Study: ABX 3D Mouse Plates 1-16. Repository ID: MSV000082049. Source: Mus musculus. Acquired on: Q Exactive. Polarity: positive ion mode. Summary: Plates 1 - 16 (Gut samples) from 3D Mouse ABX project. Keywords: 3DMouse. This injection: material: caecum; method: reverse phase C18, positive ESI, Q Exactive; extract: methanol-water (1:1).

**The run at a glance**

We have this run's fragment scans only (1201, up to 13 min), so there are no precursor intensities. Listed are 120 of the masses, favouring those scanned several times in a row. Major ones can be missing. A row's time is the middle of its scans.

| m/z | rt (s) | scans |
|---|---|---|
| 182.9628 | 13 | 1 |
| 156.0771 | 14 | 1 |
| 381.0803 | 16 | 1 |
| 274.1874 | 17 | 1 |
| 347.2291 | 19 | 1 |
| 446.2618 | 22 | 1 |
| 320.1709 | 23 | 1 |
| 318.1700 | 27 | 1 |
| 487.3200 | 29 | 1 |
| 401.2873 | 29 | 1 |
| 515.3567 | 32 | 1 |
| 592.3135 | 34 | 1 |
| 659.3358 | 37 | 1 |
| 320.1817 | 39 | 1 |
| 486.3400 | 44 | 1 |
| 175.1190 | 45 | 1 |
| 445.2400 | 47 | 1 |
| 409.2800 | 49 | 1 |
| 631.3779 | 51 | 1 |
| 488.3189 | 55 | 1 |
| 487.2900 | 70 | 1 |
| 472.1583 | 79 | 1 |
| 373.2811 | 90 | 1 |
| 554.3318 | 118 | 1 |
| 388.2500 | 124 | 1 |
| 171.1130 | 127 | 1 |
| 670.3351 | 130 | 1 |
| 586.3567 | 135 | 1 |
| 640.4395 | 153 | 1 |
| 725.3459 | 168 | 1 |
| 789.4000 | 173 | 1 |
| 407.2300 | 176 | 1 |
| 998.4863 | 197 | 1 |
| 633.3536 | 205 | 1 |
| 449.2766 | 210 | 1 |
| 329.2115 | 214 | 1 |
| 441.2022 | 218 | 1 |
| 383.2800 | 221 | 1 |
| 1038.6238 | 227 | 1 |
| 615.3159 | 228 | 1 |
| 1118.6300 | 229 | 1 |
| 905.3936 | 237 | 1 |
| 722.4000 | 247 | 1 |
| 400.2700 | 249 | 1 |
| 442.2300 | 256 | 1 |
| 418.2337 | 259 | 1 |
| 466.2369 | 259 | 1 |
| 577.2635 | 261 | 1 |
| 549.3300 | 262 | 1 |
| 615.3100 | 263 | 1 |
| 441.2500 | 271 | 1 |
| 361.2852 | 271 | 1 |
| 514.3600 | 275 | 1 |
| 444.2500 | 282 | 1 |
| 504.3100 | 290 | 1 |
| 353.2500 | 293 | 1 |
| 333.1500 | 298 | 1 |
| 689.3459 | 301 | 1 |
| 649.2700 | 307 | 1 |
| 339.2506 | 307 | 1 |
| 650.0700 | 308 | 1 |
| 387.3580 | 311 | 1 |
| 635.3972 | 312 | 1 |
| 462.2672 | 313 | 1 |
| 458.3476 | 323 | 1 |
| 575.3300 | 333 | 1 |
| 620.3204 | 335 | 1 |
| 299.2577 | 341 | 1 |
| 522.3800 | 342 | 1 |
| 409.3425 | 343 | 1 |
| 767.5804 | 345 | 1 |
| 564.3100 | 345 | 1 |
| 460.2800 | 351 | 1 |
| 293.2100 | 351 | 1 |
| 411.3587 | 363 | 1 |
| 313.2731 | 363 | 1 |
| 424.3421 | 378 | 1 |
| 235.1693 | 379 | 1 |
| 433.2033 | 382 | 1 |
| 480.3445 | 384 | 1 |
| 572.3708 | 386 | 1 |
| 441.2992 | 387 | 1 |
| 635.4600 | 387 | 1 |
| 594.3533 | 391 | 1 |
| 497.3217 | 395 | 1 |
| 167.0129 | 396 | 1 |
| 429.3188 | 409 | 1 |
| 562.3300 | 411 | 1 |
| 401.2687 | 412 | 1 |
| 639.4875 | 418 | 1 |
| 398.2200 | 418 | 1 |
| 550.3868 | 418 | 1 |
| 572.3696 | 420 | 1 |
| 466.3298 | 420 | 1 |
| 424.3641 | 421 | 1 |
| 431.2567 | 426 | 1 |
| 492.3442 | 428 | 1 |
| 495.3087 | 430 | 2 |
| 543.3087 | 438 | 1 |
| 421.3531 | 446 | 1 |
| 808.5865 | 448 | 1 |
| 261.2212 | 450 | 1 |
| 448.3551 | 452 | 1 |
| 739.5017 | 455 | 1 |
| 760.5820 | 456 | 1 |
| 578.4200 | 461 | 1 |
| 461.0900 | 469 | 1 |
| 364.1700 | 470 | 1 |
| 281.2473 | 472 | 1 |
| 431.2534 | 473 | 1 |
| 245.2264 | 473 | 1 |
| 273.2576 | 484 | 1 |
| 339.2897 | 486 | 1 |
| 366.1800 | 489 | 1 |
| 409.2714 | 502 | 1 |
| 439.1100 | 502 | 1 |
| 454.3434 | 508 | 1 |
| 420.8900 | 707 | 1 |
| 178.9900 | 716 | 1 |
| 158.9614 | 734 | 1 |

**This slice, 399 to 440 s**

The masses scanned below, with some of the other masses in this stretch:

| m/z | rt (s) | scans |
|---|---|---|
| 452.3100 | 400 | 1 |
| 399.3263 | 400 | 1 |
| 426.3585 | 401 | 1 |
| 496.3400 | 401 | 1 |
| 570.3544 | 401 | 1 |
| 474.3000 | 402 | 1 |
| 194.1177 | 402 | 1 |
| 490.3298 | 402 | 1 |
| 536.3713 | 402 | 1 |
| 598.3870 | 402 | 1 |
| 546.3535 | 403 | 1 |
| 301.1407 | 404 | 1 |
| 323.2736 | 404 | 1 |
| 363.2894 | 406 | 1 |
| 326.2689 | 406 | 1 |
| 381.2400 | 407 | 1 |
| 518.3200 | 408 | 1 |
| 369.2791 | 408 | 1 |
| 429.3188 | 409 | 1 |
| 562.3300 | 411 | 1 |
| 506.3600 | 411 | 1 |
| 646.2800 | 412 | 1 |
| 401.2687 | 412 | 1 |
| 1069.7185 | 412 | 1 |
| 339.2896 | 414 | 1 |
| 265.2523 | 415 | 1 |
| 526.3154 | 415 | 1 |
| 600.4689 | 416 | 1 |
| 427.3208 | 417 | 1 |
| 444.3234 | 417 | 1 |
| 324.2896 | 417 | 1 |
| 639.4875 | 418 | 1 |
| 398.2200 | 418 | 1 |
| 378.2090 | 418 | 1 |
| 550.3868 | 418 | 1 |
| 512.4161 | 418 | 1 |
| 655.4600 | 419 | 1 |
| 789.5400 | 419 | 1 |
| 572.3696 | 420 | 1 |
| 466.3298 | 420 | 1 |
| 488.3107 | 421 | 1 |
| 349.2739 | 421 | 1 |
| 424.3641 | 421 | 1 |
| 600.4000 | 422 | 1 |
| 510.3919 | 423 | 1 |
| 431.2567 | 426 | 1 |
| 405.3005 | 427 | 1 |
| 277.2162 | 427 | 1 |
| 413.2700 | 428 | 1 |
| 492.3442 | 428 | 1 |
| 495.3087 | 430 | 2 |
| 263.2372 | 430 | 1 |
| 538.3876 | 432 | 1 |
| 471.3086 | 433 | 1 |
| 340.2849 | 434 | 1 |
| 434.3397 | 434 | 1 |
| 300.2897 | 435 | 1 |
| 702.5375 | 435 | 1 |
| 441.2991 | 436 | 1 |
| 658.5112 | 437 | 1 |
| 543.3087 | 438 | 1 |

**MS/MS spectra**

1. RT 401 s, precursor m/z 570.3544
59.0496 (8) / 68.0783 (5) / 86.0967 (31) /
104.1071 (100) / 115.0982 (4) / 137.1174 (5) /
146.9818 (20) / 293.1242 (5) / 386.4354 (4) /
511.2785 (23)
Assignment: A weak lead: LPC 20:2, C28H54NO7P, [M+Na]+.
Peaks:
59.0496: C3H7O+
86.0967: C5H12N+
104.1071: C5H14NO+
146.9818: C2H5NaO4P+
511.2785: C25H45NaO7P+

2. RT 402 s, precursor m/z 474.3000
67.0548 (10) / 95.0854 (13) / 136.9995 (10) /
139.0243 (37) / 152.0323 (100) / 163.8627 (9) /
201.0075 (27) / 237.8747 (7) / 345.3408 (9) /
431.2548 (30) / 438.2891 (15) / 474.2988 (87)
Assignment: Low-mass fragments fit 95.0854 C7H11+, 67.0548 C5H7+.

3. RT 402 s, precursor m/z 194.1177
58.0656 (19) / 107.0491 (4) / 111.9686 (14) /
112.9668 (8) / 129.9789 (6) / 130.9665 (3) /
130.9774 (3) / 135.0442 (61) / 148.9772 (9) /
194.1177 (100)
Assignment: Ion C11H16NO2+, likely [M]+ of C11H16NO2; structure open.
Peaks:
58.0656: C3H8N+
107.0491: C7H7O+
135.0442: C8H7O2+
194.1177: C11H16NO2+ precursor
Candidates for C11H16NO2 [M]+, with the chance of each:
(4-carboxyphenyl)methyl-trimethylazanium, C[N+](C)(C)Cc1ccc(C(=O)O)cc1: 51%
none of these: 49%

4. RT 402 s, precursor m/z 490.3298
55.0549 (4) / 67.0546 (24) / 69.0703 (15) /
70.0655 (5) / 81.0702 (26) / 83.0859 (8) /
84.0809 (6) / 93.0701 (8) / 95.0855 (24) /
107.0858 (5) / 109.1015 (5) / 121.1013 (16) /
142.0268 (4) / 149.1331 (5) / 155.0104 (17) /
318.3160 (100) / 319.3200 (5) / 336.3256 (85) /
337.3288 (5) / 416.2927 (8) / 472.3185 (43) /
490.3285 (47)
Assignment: Ion C25H49NO6P+, likely [M+H]+ of C25H48NO6P; structure open.
Peaks:
55.0549: C4H7+
67.0546: C5H7+
69.0703: C5H9+
70.0655: C4H8N+
81.0702: C6H9+
83.0859: C6H11+
84.0809: C5H10N+
93.0701: C7H9+
95.0855: C7H11+
107.0858: C8H11+
109.1015: C8H13+
121.1013: C9H13+
142.0268: C2H9NO4P+
149.1331: C11H17+
155.0104: C3H8O5P+
318.3160: C22H40N+
336.3256: C22H42NO+
416.2927: C22H43NO4P+
472.3185: C25H47NO5P+
490.3285: C25H49NO6P+ precursor
Candidates for C25H48NO6P [M+H]+, with the chance of each:
CCCCCC=CCC=CCC=CCCCCCCCNCCOP(=O)(O)OCC(O)CO (in silico): 6%
none of these: 94%

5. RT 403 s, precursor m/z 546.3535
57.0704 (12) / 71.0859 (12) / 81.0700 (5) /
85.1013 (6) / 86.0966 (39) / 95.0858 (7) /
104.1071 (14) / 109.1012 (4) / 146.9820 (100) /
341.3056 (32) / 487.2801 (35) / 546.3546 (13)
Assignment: Ion C26H54NNaO7P+, likely [M+Na]+ of C26H54NO7P; structure open. Class: Glycerophospholipids.
Peaks:
57.0704: C4H9+
71.0859: C5H11+
81.0700: C6H9+
85.1013: C6H13+
86.0966: C5H12N+
95.0858: C7H11+
104.1071: C5H14NO+
109.1012: C8H13+
146.9820: C2H5NaO4P+
341.3056: C21H41O3+
487.2801: C23H45NaO7P+
546.3546: C26H54NNaO7P+ precursor

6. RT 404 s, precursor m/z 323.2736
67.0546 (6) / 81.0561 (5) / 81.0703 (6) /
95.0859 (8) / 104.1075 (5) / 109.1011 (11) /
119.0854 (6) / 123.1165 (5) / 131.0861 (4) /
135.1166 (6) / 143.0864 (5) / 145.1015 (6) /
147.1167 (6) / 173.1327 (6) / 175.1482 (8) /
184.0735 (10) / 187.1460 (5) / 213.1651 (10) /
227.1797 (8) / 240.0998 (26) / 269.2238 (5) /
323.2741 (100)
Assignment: Low-mass fragments fit 173.1327 C13H17+, 147.1167 C11H15+, 145.1015 C11H13+, 143.0864 C11H11+, 135.1166 C10H15+, 131.0861 C10H11+, 123.1165 C9H15+, 119.0854 C9H11+, 109.1011 C8H13+, 104.1075 C5H14NO+, 95.0859 C7H11+, 81.0703 C6H9+, 67.0546 C5H7+. Commonly read as 104.1075 (choline), though other structures fit.

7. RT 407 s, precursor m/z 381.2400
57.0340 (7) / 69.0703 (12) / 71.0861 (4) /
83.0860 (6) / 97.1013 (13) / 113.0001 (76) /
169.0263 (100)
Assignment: Ion formula probably C23H34NaO3+. Another ion of the same compound would help confirm this.
Peaks:
57.0340: C3H5O+
69.0703: C5H9+
71.0861: C5H11+
83.0860: C6H11+
97.1013: C7H13+
169.0263: C9H6NaO2+

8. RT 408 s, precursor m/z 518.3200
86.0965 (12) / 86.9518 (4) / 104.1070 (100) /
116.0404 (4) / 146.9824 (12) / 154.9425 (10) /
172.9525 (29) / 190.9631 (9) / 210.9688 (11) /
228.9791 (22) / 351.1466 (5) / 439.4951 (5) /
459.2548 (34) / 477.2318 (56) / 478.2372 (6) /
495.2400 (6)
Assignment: Ion formula probably C24H50NNaO7P+. Another ion of the same compound would help confirm this.

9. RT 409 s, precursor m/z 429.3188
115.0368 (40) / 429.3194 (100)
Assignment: Ion C22H46NaO6+, likely [M+Na]+ of C22H46O6; structure open.
Peaks:
115.0368: C3H8NaO3+
429.3194: C22H46NaO6+ precursor

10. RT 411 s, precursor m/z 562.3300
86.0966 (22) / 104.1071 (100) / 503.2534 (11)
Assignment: A weak lead: LPC 18:0, C26H54NO7P, [M+K]+.
Peaks:
86.0966: C5H12N+
104.1071: C5H14NO+
503.2534: C23H45KO7P+

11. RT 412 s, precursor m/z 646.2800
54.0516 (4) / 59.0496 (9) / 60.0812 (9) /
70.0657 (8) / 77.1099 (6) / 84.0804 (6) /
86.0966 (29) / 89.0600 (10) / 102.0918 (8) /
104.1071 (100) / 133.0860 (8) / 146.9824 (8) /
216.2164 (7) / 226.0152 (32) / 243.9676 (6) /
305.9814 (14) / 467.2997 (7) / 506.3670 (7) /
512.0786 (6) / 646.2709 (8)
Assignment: Low-mass fragments fit 133.0860 C6H13O3+, 104.1071 C5H14NO+, 102.0918 C5H12NO+, 89.0600 C4H9O2+, 86.0966 C5H12N+, 84.0804 C5H10N+, 70.0657 C4H8N+, 60.0812 C3H10N+, 59.0496 C3H7O+. Commonly read as 104.1071 (choline), 86.0966 (leucine or isoleucine immonium), though other structures fit. Formula candidates: C24H50NNaO15P+ 0.09.

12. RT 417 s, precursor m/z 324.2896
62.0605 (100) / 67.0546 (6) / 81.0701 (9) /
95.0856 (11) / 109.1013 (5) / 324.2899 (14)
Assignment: [M+H]+ of NAE 18:2, C20H37NO2.
Peaks:
62.0605: C2H8NO+
67.0546: C5H7+
81.0701: C6H9+
95.0856: C7H11+
109.1013: C8H13+
324.2899: C20H38NO2+ precursor

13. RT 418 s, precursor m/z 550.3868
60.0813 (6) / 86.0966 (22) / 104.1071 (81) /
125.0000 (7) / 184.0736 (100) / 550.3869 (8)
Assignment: Lipid: LPC 20:1 (C28H56NO7P, [M+H]+).
Peaks:
60.0813: C3H10N+
86.0966: C5H12N+
104.1071: C5H14NO+
125.0000: C2H6O4P+
184.0736: C5H15NO4P+
550.3869: C28H57NO7P+ precursor

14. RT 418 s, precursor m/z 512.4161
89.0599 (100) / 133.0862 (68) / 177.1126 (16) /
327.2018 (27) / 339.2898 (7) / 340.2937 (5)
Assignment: Ion C26H58NO8+, likely [M+NH4]+ of C26H54O8; structure open.
Peaks:
89.0599: C4H9O2+
133.0862: C6H13O3+
177.1126: C8H17O4+
327.2018: C14H31O8+

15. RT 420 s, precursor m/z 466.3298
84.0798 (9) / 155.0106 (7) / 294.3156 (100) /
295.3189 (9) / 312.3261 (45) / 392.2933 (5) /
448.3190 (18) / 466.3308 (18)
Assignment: Ion C23H49NO6P+, likely [M+H]+ of C23H48NO6P; structure open.
Peaks:
155.0106: C3H8O5P+
294.3156: C20H40N+
312.3261: C20H42NO+
392.2933: C20H43NO4P+
448.3190: C23H47NO5P+
466.3308: C23H49NO6P+ precursor

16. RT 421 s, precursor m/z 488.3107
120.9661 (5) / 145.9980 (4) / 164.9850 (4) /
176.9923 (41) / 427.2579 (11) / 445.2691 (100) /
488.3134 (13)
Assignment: Elutes with scan 15, and the two masses fit one molecule, C23H48NO6P, as [M+H]+ there and [M+Na]+ here. Likely the lipid LPE O-18:1 (C23H48NO6P, [M+Na]+).
Peaks:
145.9980: C2H6NNaO3P+
176.9923: C3H7NaO5P+
427.2579: C21H41NaO5P+
445.2691: C21H43NaO6P+
488.3134: C23H48NNaO6P+ precursor

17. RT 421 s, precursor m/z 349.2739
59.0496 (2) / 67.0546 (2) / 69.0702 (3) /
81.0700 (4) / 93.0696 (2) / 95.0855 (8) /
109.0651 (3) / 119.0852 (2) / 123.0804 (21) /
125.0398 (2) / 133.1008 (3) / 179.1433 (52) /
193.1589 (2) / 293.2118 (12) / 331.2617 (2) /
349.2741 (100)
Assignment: The ion is C22H37O3+.
Peaks:
59.0496: C3H7O+
67.0546: C5H7+
69.0702: C5H9+
81.0700: C6H9+
93.0696: C7H9+
95.0855: C7H11+
109.0651: C7H9O+
119.0852: C9H11+
123.0804: C8H11O+
133.1008: C10H13+
179.1433: C12H19O+
193.1589: C13H21O+
293.2118: C18H29O3+
349.2741: C22H37O3+ precursor

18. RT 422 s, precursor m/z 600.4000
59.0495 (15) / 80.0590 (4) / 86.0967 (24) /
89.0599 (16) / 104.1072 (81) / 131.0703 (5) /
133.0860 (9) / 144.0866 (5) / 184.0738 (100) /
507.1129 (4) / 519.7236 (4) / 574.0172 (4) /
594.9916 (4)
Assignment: Lipid: LPC 24:4 (C32H58NO7P, [M+H]+).
Peaks:
59.0495: C3H7O+
86.0967: C5H12N+
104.1072: C5H14NO+
131.0703: C6H11O3+
184.0738: C5H15NO4P+

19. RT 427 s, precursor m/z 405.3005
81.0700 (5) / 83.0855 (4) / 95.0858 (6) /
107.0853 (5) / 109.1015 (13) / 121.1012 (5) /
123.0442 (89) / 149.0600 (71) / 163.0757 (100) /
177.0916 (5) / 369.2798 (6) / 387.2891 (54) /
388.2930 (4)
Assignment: The ion is C25H41O4+.
Peaks:
81.0700: C6H9+
83.0855: C6H11+
95.0858: C7H11+
107.0853: C8H11+
109.1015: C8H13+
121.1012: C9H13+
123.0442: C7H7O2+
149.0600: C9H9O2+
163.0757: C10H11O2+
177.0916: C11H13O2+
369.2798: C25H37O2+
387.2891: C25H39O3+

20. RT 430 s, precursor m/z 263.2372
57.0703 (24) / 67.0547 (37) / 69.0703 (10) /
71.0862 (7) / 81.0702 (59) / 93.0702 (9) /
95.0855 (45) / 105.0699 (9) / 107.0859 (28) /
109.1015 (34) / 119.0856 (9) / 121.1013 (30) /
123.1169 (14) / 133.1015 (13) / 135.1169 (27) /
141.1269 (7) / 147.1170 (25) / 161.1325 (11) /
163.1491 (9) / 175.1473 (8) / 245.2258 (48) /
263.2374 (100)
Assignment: The ion is C18H31O+. Class: Fatty Acyls.
Peaks:
57.0703: C4H9+
67.0547: C5H7+
69.0703: C5H9+
71.0862: C5H11+
81.0702: C6H9+
93.0702: C7H9+
95.0855: C7H11+
105.0699: C8H9+
107.0859: C8H11+
109.1015: C8H13+
119.0856: C9H11+
121.1013: C9H13+
123.1169: C9H15+
133.1015: C10H13+
135.1169: C10H15+
141.1269: C9H17O+
147.1170: C11H15+
161.1325: C12H17+
163.1491: C12H19+
245.2258: C18H29+
263.2374: C18H31O+ precursor

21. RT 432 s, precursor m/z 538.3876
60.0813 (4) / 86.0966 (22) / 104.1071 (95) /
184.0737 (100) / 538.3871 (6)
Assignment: Lipid: LPC 19:0 (C27H56NO7P, [M+H]+).
Peaks:
60.0813: C3H10N+
86.0966: C5H12N+
104.1071: C5H14NO+
184.0737: C5H15NO4P+
538.3871: C27H57NO7P+ precursor

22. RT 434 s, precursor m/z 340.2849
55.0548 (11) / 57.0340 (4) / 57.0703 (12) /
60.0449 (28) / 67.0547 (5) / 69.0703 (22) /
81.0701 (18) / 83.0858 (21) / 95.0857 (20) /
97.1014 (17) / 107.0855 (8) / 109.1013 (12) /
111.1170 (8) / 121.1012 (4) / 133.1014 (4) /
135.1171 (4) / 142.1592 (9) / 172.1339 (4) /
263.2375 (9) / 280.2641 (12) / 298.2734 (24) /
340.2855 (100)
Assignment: Ion C20H38NO3+, likely [M+H]+ of C20H37NO3; structure open. Class: Fatty Acyls.
Peaks:
55.0548: C4H7+
57.0340: C3H5O+
57.0703: C4H9+
60.0449: C2H6NO+
67.0547: C5H7+
69.0703: C5H9+
81.0701: C6H9+
83.0858: C6H11+
95.0857: C7H11+
97.1014: C7H13+
107.0855: C8H11+
109.1013: C8H13+
111.1170: C8H15+
121.1012: C9H13+
133.1014: C10H13+
135.1171: C10H15+
142.1592: C9H20N+
172.1339: C9H18NO2+
263.2375: C18H31O+
280.2641: C18H34NO+
298.2734: C18H36NO2+
340.2855: C20H38NO3+ precursor

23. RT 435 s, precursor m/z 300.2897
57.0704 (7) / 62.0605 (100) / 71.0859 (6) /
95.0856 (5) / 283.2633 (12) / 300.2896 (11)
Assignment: Level 2: Palmitoylethanolamide | C18H37NO2 | [M+H]+ | CCCCCCCCCCCCCCCC(=O)NCCO The spectrum does not place double bonds or branches.
Peaks:
57.0704: C4H9+
62.0605: C2H8NO+
71.0859: C5H11+
95.0856: C7H11+
283.2633: C18H35O2+
300.2896: C18H38NO2+ precursor

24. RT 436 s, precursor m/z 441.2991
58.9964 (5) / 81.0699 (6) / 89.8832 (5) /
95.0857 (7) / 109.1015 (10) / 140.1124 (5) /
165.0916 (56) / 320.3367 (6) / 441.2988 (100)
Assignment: Ion formula probably C28H41O4+. This scan alone may not settle the call.
Peaks:
81.0699: C6H9+
95.0857: C7H11+
109.1015: C8H13+
165.0916: C10H13O2+
441.2988: C28H41O4+ precursor
Candidates for C28H40O4 [M+H]+, with the chance of each:
13'-carboxy-gamma-tocotrienol, CC(=CCCC(C)=CCCC1(C)CCc2cc(O)c(C)c(C)c2O1)CCC=C(C)C(=O)O: 26%
CC(=CCCC(C)=CCCC1(C)CCc2c(C)c(O)cc(C)c2O1)CCC=C(C)C(=O)O: 3%
none of these: 71%

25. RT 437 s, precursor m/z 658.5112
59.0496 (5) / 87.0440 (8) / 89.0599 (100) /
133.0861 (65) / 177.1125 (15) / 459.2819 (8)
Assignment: Ion C33H72NO11+, likely [M+NH4]+ of C33H68O11; structure open.
Peaks:
59.0496: C3H7O+
87.0440: C4H7O2+
89.0599: C4H9O2+
133.0861: C6H13O3+
177.1125: C8H17O4+
459.2819: C20H43O11+
Candidates for C33H68O11 [M+NH4]+, with the chance of each:
C13-Alcohol-10-ethoxylate, CCCCCCCCCCCCCOCCOCCOCCOCCOCCOCCOCCOCCOCCOCCO: 23%
CCCCCCCCCCCC(C)OCCOCCOCCOCCOCCOCCOCCOCCOCCOCCO: 20%
CC(C)CCCCCCCCCCOCCOCCOCCOCCOCCOCCOCCOCCOCCOCCO: 5%
none of these: 52%

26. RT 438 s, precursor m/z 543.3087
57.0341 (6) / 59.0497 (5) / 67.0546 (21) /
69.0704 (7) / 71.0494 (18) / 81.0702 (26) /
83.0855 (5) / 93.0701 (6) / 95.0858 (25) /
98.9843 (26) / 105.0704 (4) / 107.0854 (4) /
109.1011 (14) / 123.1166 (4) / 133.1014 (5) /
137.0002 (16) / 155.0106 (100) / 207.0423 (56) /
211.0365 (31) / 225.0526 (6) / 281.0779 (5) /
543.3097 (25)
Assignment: Low-mass fragments fit 109.1011 C8H13+, 95.0858 C7H11+, 93.0701 C7H9+, 81.0702 C6H9+, 71.0494 C4H7O+, 69.0704 C5H9+, 67.0546 C5H7+, 57.0341 C3H5O+. Formula candidates: C28H48O8P+ 0.40.

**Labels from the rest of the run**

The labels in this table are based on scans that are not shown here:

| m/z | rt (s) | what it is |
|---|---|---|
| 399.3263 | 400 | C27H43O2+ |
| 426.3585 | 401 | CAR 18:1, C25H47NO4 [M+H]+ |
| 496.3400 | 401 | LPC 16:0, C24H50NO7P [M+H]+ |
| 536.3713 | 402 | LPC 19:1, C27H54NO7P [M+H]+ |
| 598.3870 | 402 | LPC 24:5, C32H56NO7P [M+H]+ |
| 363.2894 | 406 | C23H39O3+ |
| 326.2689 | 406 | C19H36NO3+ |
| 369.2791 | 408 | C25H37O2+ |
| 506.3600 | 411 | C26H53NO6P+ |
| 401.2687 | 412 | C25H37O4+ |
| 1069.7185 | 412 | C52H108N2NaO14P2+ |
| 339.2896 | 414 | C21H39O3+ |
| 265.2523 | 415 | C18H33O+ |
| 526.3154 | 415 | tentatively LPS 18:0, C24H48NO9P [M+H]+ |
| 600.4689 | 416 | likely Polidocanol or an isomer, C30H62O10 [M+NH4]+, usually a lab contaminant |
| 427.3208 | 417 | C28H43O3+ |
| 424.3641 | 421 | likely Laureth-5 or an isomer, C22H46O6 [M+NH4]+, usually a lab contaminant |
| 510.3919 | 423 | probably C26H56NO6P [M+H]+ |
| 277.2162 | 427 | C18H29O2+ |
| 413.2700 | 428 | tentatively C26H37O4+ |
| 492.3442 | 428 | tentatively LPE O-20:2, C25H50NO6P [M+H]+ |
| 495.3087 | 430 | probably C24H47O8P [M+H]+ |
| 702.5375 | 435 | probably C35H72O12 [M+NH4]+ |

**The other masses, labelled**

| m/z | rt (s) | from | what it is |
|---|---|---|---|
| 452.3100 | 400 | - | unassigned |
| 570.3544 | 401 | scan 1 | tentatively LPC 20:2, C28H54NO7P [M+Na]+ |
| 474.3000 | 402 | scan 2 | unassigned |
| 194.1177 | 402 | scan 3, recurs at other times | probably C11H16NO2 [M]+ (perhaps background, or a peak's tail) |
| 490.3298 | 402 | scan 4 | probably C25H48NO6P [M+H]+ |
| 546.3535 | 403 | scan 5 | probably C26H54NO7P [M+Na]+ |
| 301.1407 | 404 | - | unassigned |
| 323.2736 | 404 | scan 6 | unassigned |
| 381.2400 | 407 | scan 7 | tentatively C23H34NaO3+ |
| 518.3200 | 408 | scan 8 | tentatively C24H50NNaO7P+ |
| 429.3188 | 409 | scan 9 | probably C22H46O6 [M+Na]+ |
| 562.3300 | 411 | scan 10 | tentatively LPC 18:0, C26H54NO7P [M+K]+ |
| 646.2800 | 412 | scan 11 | unassigned |
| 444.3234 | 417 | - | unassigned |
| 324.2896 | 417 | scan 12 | NAE 18:2, C20H37NO2 [M+H]+ |
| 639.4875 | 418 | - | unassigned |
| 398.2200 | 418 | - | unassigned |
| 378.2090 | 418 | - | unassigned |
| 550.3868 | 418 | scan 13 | LPC 20:1, C28H56NO7P [M+H]+ |
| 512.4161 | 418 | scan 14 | probably C26H54O8 [M+NH4]+ |
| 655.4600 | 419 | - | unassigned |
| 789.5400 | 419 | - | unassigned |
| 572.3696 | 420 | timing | probably [M+Na]+ of the molecule that gives 550.3868 (LPC 20:1) |
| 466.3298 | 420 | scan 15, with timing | probably [M+H]+ of the molecule that gives 488.3107 (likely LPE O-18:1) |
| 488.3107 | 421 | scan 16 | likely LPE O-18:1, C23H48NO6P [M+Na]+ |
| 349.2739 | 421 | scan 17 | C22H37O3+ |
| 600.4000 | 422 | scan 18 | LPC 24:4, C32H58NO7P [M+H]+ |
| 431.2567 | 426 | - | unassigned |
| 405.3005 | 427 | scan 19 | C25H41O4+ |
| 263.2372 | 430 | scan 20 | C18H31O+ |
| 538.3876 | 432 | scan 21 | LPC 19:0, C27H56NO7P [M+H]+ |
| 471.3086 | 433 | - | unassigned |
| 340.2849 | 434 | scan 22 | probably C20H37NO3 [M+H]+ |
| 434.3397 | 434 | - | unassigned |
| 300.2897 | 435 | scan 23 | putatively Palmitoylethanolamide or an isomer, C18H37NO2 [M+H]+ |
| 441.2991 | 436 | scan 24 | tentatively C28H41O4+ |
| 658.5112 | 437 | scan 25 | probably C33H68O11 [M+NH4]+ |
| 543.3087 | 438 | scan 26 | unassigned |

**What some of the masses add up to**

- At 418 s, 2 masses probably come from one molecule, LPC 20:1 (C28H56NO7P): 550.3868 [M+H]+ and 572.3696 [M+Na]+.
- At 421 s, 2 masses probably come from one molecule, likely LPE O-18:1 (C23H48NO6P): 488.3107 [M+Na]+ and 466.3298 [M+H]+.